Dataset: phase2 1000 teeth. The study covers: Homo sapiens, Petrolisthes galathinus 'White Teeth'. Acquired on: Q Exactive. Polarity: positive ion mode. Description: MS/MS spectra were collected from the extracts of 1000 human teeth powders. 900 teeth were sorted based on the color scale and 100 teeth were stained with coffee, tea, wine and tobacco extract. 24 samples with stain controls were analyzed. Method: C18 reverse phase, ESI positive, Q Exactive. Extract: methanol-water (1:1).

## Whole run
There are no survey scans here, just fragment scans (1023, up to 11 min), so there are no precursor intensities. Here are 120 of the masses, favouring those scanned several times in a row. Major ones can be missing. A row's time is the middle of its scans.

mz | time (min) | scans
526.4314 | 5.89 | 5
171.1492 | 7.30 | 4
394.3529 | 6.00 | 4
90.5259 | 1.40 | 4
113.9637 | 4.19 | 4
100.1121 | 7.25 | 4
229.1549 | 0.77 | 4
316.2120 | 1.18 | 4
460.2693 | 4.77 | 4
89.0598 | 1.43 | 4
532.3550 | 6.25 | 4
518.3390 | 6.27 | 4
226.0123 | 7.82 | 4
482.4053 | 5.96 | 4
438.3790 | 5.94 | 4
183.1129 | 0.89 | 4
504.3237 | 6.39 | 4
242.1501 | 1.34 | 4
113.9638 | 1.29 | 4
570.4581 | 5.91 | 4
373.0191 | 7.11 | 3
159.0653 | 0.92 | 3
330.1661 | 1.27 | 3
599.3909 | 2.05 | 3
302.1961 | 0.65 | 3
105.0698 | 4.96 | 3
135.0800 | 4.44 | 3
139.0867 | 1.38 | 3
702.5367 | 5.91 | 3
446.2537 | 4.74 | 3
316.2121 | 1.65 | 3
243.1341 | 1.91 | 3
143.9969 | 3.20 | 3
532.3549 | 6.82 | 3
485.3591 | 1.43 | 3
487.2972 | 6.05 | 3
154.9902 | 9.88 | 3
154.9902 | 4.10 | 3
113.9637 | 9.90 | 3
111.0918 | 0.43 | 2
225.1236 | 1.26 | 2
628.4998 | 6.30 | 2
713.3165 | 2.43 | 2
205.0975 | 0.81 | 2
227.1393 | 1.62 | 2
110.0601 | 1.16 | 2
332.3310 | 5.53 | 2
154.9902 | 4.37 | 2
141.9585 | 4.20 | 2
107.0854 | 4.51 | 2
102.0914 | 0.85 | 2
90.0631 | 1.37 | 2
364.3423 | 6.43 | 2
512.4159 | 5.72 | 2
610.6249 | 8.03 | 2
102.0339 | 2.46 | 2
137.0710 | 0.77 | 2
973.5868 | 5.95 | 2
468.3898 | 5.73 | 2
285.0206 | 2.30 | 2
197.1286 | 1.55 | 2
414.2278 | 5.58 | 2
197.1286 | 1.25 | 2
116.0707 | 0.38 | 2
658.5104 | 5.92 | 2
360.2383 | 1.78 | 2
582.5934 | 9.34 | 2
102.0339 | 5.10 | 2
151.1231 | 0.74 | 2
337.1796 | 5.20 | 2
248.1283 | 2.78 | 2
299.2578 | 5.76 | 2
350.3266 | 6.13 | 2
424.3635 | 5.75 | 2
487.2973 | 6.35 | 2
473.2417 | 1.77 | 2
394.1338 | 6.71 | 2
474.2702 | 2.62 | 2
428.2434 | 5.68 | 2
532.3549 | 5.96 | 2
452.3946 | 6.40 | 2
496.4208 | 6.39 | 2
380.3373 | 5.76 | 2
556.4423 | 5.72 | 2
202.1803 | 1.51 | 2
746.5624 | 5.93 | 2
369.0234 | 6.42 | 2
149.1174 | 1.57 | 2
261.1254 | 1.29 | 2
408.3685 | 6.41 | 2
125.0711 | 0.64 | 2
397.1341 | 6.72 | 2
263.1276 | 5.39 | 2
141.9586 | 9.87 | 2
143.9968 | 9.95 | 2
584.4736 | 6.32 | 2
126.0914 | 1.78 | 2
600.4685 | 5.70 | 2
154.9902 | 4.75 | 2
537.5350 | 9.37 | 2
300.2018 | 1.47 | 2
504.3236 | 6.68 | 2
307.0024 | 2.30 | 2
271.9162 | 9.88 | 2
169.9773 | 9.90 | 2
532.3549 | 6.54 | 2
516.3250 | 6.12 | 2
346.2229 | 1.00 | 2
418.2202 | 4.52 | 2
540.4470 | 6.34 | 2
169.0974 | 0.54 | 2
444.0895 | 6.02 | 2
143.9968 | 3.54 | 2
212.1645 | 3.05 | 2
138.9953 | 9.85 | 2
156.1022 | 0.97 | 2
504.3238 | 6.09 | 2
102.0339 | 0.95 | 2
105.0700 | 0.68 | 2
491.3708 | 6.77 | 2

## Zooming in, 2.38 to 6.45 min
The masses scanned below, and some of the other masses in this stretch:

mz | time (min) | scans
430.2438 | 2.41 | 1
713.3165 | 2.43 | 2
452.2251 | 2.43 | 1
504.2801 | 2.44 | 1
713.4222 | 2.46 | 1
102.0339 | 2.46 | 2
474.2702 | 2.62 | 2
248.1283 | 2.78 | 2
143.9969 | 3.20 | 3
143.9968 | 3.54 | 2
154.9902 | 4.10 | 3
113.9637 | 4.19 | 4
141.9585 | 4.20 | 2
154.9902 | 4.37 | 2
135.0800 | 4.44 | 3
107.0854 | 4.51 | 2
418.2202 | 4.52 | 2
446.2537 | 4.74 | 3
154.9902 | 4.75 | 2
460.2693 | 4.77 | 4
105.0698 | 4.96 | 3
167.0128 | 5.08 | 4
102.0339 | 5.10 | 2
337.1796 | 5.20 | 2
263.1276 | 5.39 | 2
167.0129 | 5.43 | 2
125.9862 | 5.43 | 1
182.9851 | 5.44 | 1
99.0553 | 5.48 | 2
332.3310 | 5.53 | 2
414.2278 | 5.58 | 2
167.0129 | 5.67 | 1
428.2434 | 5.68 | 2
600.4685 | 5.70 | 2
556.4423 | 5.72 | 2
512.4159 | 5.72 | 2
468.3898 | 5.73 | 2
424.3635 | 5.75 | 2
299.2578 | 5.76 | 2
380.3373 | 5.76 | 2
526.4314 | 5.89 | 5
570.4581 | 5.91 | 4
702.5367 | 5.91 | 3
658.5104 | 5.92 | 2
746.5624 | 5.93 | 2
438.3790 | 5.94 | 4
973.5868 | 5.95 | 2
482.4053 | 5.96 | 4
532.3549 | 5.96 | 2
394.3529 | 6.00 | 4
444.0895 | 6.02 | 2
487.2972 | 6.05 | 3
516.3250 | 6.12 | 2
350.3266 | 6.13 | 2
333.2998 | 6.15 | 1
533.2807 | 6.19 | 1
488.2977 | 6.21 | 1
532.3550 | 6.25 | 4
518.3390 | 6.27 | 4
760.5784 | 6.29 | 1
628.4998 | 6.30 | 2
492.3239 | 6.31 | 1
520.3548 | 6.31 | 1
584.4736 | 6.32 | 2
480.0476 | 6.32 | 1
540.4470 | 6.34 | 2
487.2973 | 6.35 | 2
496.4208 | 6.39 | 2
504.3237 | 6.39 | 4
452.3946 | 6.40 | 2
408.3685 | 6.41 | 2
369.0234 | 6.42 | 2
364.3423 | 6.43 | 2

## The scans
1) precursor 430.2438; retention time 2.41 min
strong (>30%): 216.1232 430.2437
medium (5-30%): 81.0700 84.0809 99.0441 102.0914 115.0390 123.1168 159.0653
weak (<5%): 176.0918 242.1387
Likely COC(=O)CCC(=O)OCCN1C(C)(C)CC(OC(=O)CCC(=O)OC)CC1(C)C (C21H35NO8, [M+H]+). Confidence 0.78. Class: Carboxylic acids and derivatives.
Assigned peaks:
  430.2437: precursor
  242.1387: C12H20NO4+
  216.1232: C10H18NO4+
  176.0918: C7H14NO4+
  159.0653: C7H11O4+ from *CCOC(=O)CCC(=O)OC
  123.1168: C9H15+
  115.0390: C5H7O3+ from *C(=O)CCC(=O)OC
  102.0914: C5H12NO+
  99.0441: C5H7O2+
  84.0809: C5H10N+ tetrahydropyridinium (piperidine type)
  81.0700: C6H9+
Possible structures for C21H35NO8 [M+H]+ (probability):
  COC(=O)CCC(=O)OCCN1C(C)(C)CC(OC(=O)CCC(=O)OC)CC1(C)C 0.78
  not listed 0.22

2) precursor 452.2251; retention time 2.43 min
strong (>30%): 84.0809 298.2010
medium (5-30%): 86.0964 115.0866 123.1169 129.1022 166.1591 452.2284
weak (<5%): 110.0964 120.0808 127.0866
Comes out with scan 1, and together they fit one molecule, C21H35NO8, as [M+H]+ there and [M+Na]+ here. That would make the ion C21H35NNaO8+.
Assigned peaks:
  452.2284: precursor
  298.2010: C16H28NO4+
  166.1591: C11H20N+
  123.1169: C9H15+
  120.0808: C8H10N+
  110.0964: C7H12N+
  86.0964: C5H12N+
  84.0809: C5H10N+
Possible structures for C21H35NO8 [M+Na]+ (probability):
  COC(=O)CCC(=O)OCCN1C(C)(C)CC(OC(=O)CCC(=O)OC)CC1(C)C 0.37
  not listed 0.63

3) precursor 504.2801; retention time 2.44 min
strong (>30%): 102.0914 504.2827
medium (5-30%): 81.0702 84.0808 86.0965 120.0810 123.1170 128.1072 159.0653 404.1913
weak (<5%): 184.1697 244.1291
Ion formula probably C20H38N7O8+. This spectrum alone may not be enough to confirm it. Confidence 0.53.
Assigned peaks:
  504.2827: precursor
  244.1291: C10H18N3O4+
  184.1697: C11H22NO+
  159.0653: C7H11O4+
  128.1072: C7H14NO+
  123.1170: C9H15+
  120.0810: C8H10N+
  102.0914: C5H12NO+
  86.0965: C5H12N+
  84.0808: C5H10N+
  81.0702: C6H9+

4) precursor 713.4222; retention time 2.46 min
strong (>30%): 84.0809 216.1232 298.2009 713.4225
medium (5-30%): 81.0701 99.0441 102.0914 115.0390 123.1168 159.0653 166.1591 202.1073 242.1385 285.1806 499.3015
Ion formula probably C36H61N2O12+. Confidence 0.67.
Assigned peaks:
  713.4225: precursor
  499.3015: C25H43N2O8+
  298.2009: C16H28NO4+
  285.1806: C14H25N2O4+
  242.1385: C12H20NO4+
  216.1232: C10H18NO4+
  202.1073: C9H16NO4+
  166.1591: C11H20N+
  159.0653: C7H11O4+
  123.1168: C9H15+
  115.0390: C5H7O3+
  102.0914: C5H12NO+
  99.0441: C5H7O2+
  84.0809: C5H10N+
  81.0701: C6H9+

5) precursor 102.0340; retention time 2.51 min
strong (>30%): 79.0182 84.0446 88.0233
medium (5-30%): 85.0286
No confident match or formula.

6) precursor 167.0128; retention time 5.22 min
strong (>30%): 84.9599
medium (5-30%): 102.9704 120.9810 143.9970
Reads as inorganic or metal-containing ion. Confidence 0.80.

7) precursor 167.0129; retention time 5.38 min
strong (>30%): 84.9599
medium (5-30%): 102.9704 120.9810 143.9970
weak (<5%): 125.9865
Reads as inorganic or metal-containing ion. Confidence 0.80.

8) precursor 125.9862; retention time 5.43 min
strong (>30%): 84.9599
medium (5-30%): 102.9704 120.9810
Probably not a sample metabolite as such: calcium adduct ion, CaC3H4NO2+. Confidence 0.65.

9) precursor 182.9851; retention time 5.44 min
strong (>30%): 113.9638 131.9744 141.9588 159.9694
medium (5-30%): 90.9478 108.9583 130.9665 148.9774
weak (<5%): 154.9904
Probably not a sample metabolite as such: iron adduct ion, FeC5H7N2O2+. Confidence 0.91.

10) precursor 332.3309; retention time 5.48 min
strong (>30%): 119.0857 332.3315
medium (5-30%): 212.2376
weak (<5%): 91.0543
Likely dodecyl-[(4-ethylphenyl)methyl]-dimethylazanium, CCCCCCCCCCCC[N+](C)(C)Cc1ccc(CC)cc1 or a close isomer (C23H42N, [M]+). Confidence 0.72. Class: Benzene and substituted derivatives.
Assigned peaks:
  332.3315: precursor
  212.2376: C14H30N+
  119.0857: C9H11+
  91.0543: C7H7+

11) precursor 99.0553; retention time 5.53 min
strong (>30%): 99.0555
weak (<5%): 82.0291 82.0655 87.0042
Ion formula C4H7N2O+; adduct and structure open. This scan alone may not settle the call.

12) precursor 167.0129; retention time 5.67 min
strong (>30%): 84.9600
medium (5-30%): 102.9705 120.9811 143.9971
Reads as inorganic or metal-containing ion. Confidence 0.80.

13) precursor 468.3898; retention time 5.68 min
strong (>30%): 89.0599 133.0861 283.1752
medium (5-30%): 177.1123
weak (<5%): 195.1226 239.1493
Ion C24H54NO7+, likely [M+NH4]+ of C24H50O7; structure open. Confidence 0.84. Class: Organooxygen compounds.
Assigned peaks:
  283.1752: C12H27O7+
  239.1493: C10H23O6+
  195.1226: C8H19O5+
Possible structures for C24H50O7 [M+NH4]+ (probability):
  Hexaethylene glycol monododecyl ether, CCCCCCCCCCCCOCCOCCOCCOCCOCCOCCO 0.38
  CCCCCCCCCCC(C)OCCOCCOCCOCCOCCOCCO (in silico) 0.05
  not listed 0.57

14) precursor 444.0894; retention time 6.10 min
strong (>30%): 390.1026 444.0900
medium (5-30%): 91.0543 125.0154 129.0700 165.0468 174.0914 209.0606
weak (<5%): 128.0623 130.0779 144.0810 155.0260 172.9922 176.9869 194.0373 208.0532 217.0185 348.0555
Ion formula probably C21H25Cl3NO3+. Confidence 0.63.
Assigned peaks:
  444.0900: precursor
  390.1026: C21H22Cl2NO2+
  348.0555: C18H16Cl2NO2+
  217.0185: C10H11Cl2O+
  209.0606: C14H9O2+
  208.0532: C11H11ClNO+
  194.0373: C10H9ClNO+
  176.9869: C7H7Cl2O+
  174.0914: C11H12NO+
  172.9922: C8H7Cl2+
  165.0468: C10H10Cl+
  155.0260: C8H8ClO+
  144.0810: C10H10N+
  129.0700: C10H9+
  125.0154: C7H6Cl+
  91.0543: C7H7+

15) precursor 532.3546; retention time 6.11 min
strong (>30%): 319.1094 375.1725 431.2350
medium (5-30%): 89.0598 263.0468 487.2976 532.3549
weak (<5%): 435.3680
Ion formula probably C24H54NO9S+. This scan alone may not settle the call.

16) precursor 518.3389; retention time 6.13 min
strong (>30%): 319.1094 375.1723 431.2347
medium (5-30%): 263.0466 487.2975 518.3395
Mass differences fit CH5N to 487.2975. Tentative formulas, best first: C30H49NO4P+ 0.31.

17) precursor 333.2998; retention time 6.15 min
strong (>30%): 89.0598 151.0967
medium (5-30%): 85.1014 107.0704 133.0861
Tentatively 2-[2-(2-tridecoxyethoxy)ethoxy]ethanol, CCCCCCCCCCCCCOCCOCCOCCO or a related isomer (C19H40O4, [M+H]+). Confidence 0.62. Class: Organooxygen compounds.
Assigned peaks:
  151.0967: C6H15O4+
  107.0704: C4H11O3+
  85.1014: C6H13+

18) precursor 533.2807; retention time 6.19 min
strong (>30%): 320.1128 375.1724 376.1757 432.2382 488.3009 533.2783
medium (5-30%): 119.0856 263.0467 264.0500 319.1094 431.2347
Fragments with one fitting formula: 119.0856 C9H11+. Tentative formulas, best first: C30H42N2NaO3S+ 0.08.

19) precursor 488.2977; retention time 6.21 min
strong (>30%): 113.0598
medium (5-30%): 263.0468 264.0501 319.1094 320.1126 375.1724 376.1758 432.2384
Ion formula probably C26H43NNaO6+. This ion alone may not settle the call. Confidence 0.68.
Assigned peaks:
  113.0598: C6H9O2+

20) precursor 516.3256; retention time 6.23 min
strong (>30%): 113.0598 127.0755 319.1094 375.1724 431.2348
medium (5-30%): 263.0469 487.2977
Fragments with one fitting formula: 127.0755 C7H11O2+, 113.0598 C6H9O2+.

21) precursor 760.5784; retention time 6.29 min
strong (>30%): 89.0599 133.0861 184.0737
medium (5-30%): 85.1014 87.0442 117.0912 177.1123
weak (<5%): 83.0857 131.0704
Fragments with one fitting formula: 133.0861 C6H13O3+, 117.0912 C6H13O2+, 89.0599 C4H9O2+, 87.0442 C4H7O2+, 85.1014 C6H13+. Possible markers: 133.0861 (polyethylene glycol unit), 89.0599 (polyethylene glycol unit).

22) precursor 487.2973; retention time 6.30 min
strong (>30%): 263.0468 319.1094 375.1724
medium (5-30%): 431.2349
[M+H]+ of C29H43O4P; best candidate, uncertain: CC(C)(C)c1cc2c(c(C(C)(C)C)c1)OP(=O)(O)Oc1c(cc(C(C)(C)C)cc1C(C)(C)C)C2. Confidence 0.54. Class: Organic phosphoric acids and derivatives.
Assigned peaks:
  431.2349: C25H36O4P+ loss of C4H8
  375.1724: C21H28O4P+
  319.1094: C17H20O4P+
  263.0468: C13H12O4P+
Possible structures for C29H43O4P [M+H]+ (probability):
  CC(C)(C)c1cc2c(c(C(C)(C)C)c1)OP(=O)(O)Oc1c(cc(C(C)(C)C)cc1C(C)(C)C)C2 0.54
  CC(C)(C)c1ccc2c(C(C)(C)C)c1Cc1c(C(C)(C)C)ccc(c1C(C)(C)C)OP(=O)(O)O2 0.04
  COP1(=O)Oc2c(cc(C(C)(C)C)cc2C(C)(C)C)-c2cc(C(C)(C)C)cc(C(C)(C)C)c2O1 0.04
  CC(C)(C)c1cc2c(c(C(C)(C)C)c1)Cc1c(cc(C(C)(C)C)cc1C(C)(C)C)OP(=O)(O)O2 0.04
  not listed 0.34

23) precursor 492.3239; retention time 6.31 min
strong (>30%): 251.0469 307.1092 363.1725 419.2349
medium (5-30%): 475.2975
[M+NH4]+ of C28H43O4P; best candidate, uncertain: bis(2,4-ditert-butylphenyl) hydrogen phosphate, CC(C)(C)c1ccc(OP(=O)(O)Oc2ccc(C(C)(C)C)cc2C(C)(C)C)c(C(C)(C)C)c1. Confidence 0.64. Class: Organic phosphoric acids and derivatives.
Assigned peaks:
  475.2975: C28H44O4P+ loss of NH3
  419.2349: C24H36O4P+ loss of C4H11N
  363.1725: C20H28O4P+
  307.1092: C16H20O4P+
  251.0469: C12H12O4P+
Possible structures for C28H43O4P [M+NH4]+ (probability):
  bis(2,4-ditert-butylphenyl) hydrogen phosphate, CC(C)(C)c1ccc(OP(=O)(O)Oc2ccc(C(C)(C)C)cc2C(C)(C)C)c(C(C)(C)C)c1 0.64
  bis(2,6-ditert-butylphenyl) hydrogen phosphate, CC(C)(C)c1cccc(C(C)(C)C)c1OP(=O)(O)Oc1c(C(C)(C)C)cccc1C(C)(C)C 0.04
  bis(3,5-ditert-butylphenyl) hydrogen phosphate, CC(C)(C)c1cc(OP(=O)(O)Oc2cc(C(C)(C)C)cc(C(C)(C)C)c2)cc(C(C)(C)C)c1 0.03
  not listed 0.29

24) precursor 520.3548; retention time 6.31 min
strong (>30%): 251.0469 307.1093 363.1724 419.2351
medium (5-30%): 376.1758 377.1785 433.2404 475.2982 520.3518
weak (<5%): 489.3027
[M+NH4]+ of C30H47O4P; best candidate, uncertain: bis(2,4-ditert-butylphenyl) ethyl phosphate, CCOP(=O)(Oc1ccc(C(C)(C)C)cc1C(C)(C)C)Oc1ccc(C(C)(C)C)cc1C(C)(C)C. Confidence 0.64.
Assigned peaks:
  520.3518: precursor
  475.2982: C28H44O4P+ loss of C2H7N
  419.2351: C24H36O4P+
  363.1724: C20H28O4P+
  307.1093: C16H20O4P+
  251.0469: C12H12O4P+
Possible structures for C30H47O4P [M+NH4]+ (probability):
  bis(2,4-ditert-butylphenyl) ethyl phosphate, CCOP(=O)(Oc1ccc(C(C)(C)C)cc1C(C)(C)C)Oc1ccc(C(C)(C)C)cc1C(C)(C)C 0.64
  not listed 0.36

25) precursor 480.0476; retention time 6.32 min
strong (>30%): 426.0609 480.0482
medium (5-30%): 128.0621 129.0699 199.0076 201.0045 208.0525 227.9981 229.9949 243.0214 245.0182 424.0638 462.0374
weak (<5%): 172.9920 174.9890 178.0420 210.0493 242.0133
Reads as metal adduct ion. Confidence 0.51.

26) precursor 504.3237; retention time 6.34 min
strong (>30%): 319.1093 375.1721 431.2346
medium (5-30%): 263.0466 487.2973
Comes out with scan 22, and the two masses fit one molecule, C29H43O4P, as [M+H]+ there and [M+NH4]+ here. [M+NH4]+ of C29H43O4P; best candidate, uncertain: CC(C)(C)c1cc2c(c(C(C)(C)C)c1)OP(=O)(O)Oc1c(cc(C(C)(C)C)cc1C(C)(C)C)C2. Confidence 0.63.
Assigned peaks:
  487.2973: C29H44O4P+ loss of NH3
  431.2346: C25H36O4P+ loss of C4H11N
  375.1721: C21H28O4P+
  319.1093: C17H20O4P+
  263.0466: C13H12O4P+
Possible structures for C29H43O4P [M+NH4]+ (probability):
  CC(C)(C)c1cc2c(c(C(C)(C)C)c1)OP(=O)(O)Oc1c(cc(C(C)(C)C)cc1C(C)(C)C)C2 0.63
  not listed 0.37

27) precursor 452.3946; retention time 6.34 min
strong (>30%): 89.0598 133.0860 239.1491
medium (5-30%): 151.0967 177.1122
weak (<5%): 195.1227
Likely CCCCCCCCCCCCCCOCCOCCOCCOCCOCCO or a close isomer (C24H50O6, [M+NH4]+). Confidence 0.75. Class: Organooxygen compounds.
Assigned peaks:
  239.1491: C10H23O6+
  195.1227: C8H19O5+
  151.0967: C6H15O4+

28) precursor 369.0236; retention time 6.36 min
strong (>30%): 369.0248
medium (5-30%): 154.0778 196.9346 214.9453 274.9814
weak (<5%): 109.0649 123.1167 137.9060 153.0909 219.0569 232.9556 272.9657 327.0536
Reads as inorganic or metal-containing ion. Confidence 0.80.

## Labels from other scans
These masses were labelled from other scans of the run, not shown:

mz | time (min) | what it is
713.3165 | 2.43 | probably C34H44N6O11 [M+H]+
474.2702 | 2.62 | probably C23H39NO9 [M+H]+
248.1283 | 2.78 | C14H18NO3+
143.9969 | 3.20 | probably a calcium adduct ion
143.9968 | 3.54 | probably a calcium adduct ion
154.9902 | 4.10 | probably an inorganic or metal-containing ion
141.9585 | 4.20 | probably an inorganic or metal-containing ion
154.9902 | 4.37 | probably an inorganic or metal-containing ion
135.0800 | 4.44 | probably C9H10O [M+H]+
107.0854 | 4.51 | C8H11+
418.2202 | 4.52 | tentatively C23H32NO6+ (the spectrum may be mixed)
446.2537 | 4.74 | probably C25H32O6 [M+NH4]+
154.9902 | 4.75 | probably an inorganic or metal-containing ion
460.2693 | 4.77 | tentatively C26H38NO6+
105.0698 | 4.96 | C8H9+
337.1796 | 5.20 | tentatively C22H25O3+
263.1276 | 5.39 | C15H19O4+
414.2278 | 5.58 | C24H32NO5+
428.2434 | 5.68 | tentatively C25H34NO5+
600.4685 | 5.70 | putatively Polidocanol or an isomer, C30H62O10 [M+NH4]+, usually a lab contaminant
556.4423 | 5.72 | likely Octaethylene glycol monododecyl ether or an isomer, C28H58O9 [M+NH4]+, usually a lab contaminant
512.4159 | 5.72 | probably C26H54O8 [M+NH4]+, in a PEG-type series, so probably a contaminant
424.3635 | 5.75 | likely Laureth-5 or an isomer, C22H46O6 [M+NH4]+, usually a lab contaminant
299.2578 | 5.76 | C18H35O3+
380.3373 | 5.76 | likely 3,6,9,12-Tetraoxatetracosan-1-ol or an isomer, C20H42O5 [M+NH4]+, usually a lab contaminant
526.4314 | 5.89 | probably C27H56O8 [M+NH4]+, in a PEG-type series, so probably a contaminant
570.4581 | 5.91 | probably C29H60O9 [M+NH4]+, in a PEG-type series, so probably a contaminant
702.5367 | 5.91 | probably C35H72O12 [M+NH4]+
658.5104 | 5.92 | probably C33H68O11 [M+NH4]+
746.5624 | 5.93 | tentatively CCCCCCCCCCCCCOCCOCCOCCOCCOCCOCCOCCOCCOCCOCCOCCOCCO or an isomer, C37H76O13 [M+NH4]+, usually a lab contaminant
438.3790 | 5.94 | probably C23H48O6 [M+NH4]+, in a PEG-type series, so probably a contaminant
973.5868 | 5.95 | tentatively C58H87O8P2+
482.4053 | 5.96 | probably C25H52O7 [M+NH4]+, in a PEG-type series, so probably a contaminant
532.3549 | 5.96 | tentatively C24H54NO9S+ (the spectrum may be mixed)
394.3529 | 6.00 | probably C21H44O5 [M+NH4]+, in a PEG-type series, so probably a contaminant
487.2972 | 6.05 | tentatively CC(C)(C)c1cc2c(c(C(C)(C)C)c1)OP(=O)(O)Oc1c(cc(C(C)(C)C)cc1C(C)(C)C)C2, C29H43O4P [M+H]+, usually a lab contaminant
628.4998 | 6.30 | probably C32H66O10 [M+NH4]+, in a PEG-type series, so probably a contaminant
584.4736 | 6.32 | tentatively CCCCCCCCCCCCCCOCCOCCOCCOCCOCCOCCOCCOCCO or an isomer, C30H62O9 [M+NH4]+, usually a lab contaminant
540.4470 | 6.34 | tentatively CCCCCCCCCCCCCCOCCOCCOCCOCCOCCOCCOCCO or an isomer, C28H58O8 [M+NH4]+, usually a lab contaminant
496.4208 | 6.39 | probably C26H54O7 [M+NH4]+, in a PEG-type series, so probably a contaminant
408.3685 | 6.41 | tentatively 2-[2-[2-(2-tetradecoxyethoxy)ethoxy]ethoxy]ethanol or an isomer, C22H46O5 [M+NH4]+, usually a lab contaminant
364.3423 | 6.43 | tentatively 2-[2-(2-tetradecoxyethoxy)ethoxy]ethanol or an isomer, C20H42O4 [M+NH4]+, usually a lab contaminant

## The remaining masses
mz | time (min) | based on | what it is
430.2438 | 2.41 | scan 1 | likely COC(=O)CCC(=O)OCCN1C(C)(C)CC(OC(=O)CCC(=O)OC)CC1(C)C, C21H35NO8 [M+H]+, usually a lab contaminant
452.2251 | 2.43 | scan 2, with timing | probably [M+Na]+ of the molecule that gives 430.2438 (C21H35NO8), usually a lab contaminant
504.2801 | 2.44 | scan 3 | tentatively C20H38N7O8+
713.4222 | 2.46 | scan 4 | tentatively C36H61N2O12+
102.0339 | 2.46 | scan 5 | no label
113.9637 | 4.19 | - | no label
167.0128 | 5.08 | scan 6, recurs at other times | probably an inorganic or metal-containing ion (perhaps background, or a peak's tail)
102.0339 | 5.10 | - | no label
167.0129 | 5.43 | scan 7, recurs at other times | probably an inorganic or metal-containing ion (perhaps background, or a peak's tail)
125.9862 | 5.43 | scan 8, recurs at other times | probably a calcium adduct ion (perhaps background, or a peak's tail)
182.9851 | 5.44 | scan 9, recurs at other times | probably an iron adduct ion (perhaps background, or a peak's tail)
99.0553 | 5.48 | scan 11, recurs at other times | probably C4H7N2O+ (perhaps background, or a peak's tail)
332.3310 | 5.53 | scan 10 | likely dodecyl-[(4-ethylphenyl)methyl]-dimethylazanium or an isomer, C23H42N [M]+, usually a lab contaminant
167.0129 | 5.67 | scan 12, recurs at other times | probably an inorganic or metal-containing ion (perhaps background, or a peak's tail)
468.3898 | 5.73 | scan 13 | probably C24H50O7 [M+NH4]+, in a PEG-type series, so probably a contaminant
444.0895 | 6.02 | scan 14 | tentatively C21H25Cl3NO3+
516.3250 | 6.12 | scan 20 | no label
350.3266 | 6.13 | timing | probably [M+NH4]+ of the molecule that gives 333.2998 (tentatively 2-[2-(2-tridecoxyethoxy)ethoxy]ethanol or an isomer), usually a lab contaminant
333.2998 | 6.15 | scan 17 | tentatively 2-[2-(2-tridecoxyethoxy)ethoxy]ethanol or an isomer, C19H40O4 [M+H]+, usually a lab contaminant
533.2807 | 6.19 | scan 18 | no label
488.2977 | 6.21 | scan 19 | tentatively C26H43NNaO6+
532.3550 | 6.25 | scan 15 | tentatively C24H54NO9S+
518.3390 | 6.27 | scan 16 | no label
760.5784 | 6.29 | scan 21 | no label
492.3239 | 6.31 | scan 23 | tentatively bis(2,4-ditert-butylphenyl) hydrogen phosphate, C28H43O4P [M+NH4]+, usually a lab contaminant
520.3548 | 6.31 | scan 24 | tentatively bis(2,4-ditert-butylphenyl) ethyl phosphate, C30H47O4P [M+NH4]+, usually a lab contaminant
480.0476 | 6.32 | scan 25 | probably a metal adduct ion
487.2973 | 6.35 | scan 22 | tentatively CC(C)(C)c1cc2c(c(C(C)(C)C)c1)OP(=O)(O)Oc1c(cc(C(C)(C)C)cc1C(C)(C)C)C2, C29H43O4P [M+H]+, usually a lab contaminant
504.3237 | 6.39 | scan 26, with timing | probably [M+NH4]+ of the molecule that gives 487.2973 (C29H43O4P), usually a lab contaminant
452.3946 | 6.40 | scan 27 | likely CCCCCCCCCCCCCCOCCOCCOCCOCCOCCO or an isomer, C24H50O6 [M+NH4]+, usually a lab contaminant
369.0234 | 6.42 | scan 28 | probably an inorganic or metal-containing ion

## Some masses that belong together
- At 2.41 min, 2 masses probably come from one molecule, likely COC(=O)CCC(=O)OCCN1C(C)(C)CC(OC(=O)CCC(=O)OC)CC1(C)C (C21H35NO8), usually a lab contaminant: 430.2438 [M+H]+ and 452.2251 [M+Na]+.
- At 6.15 min, 2 masses probably come from one molecule, tentatively 2-[2-(2-tridecoxyethoxy)ethoxy]ethanol or an isomer (C19H40O4), usually a lab contaminant: 333.2998 [M+H]+ and 350.3266 [M+NH4]+.
- At 6.35 min, 2 masses probably come from one molecule, tentatively CC(C)(C)c1cc2c(c(C(C)(C)C)c1)OP(=O)(O)Oc1c(cc(C(C)(C)C)cc1C(C)(C)C)C2 (C29H43O4P), usually a lab contaminant: 487.2973 [M+H]+ and 504.3237 [M+NH4]+.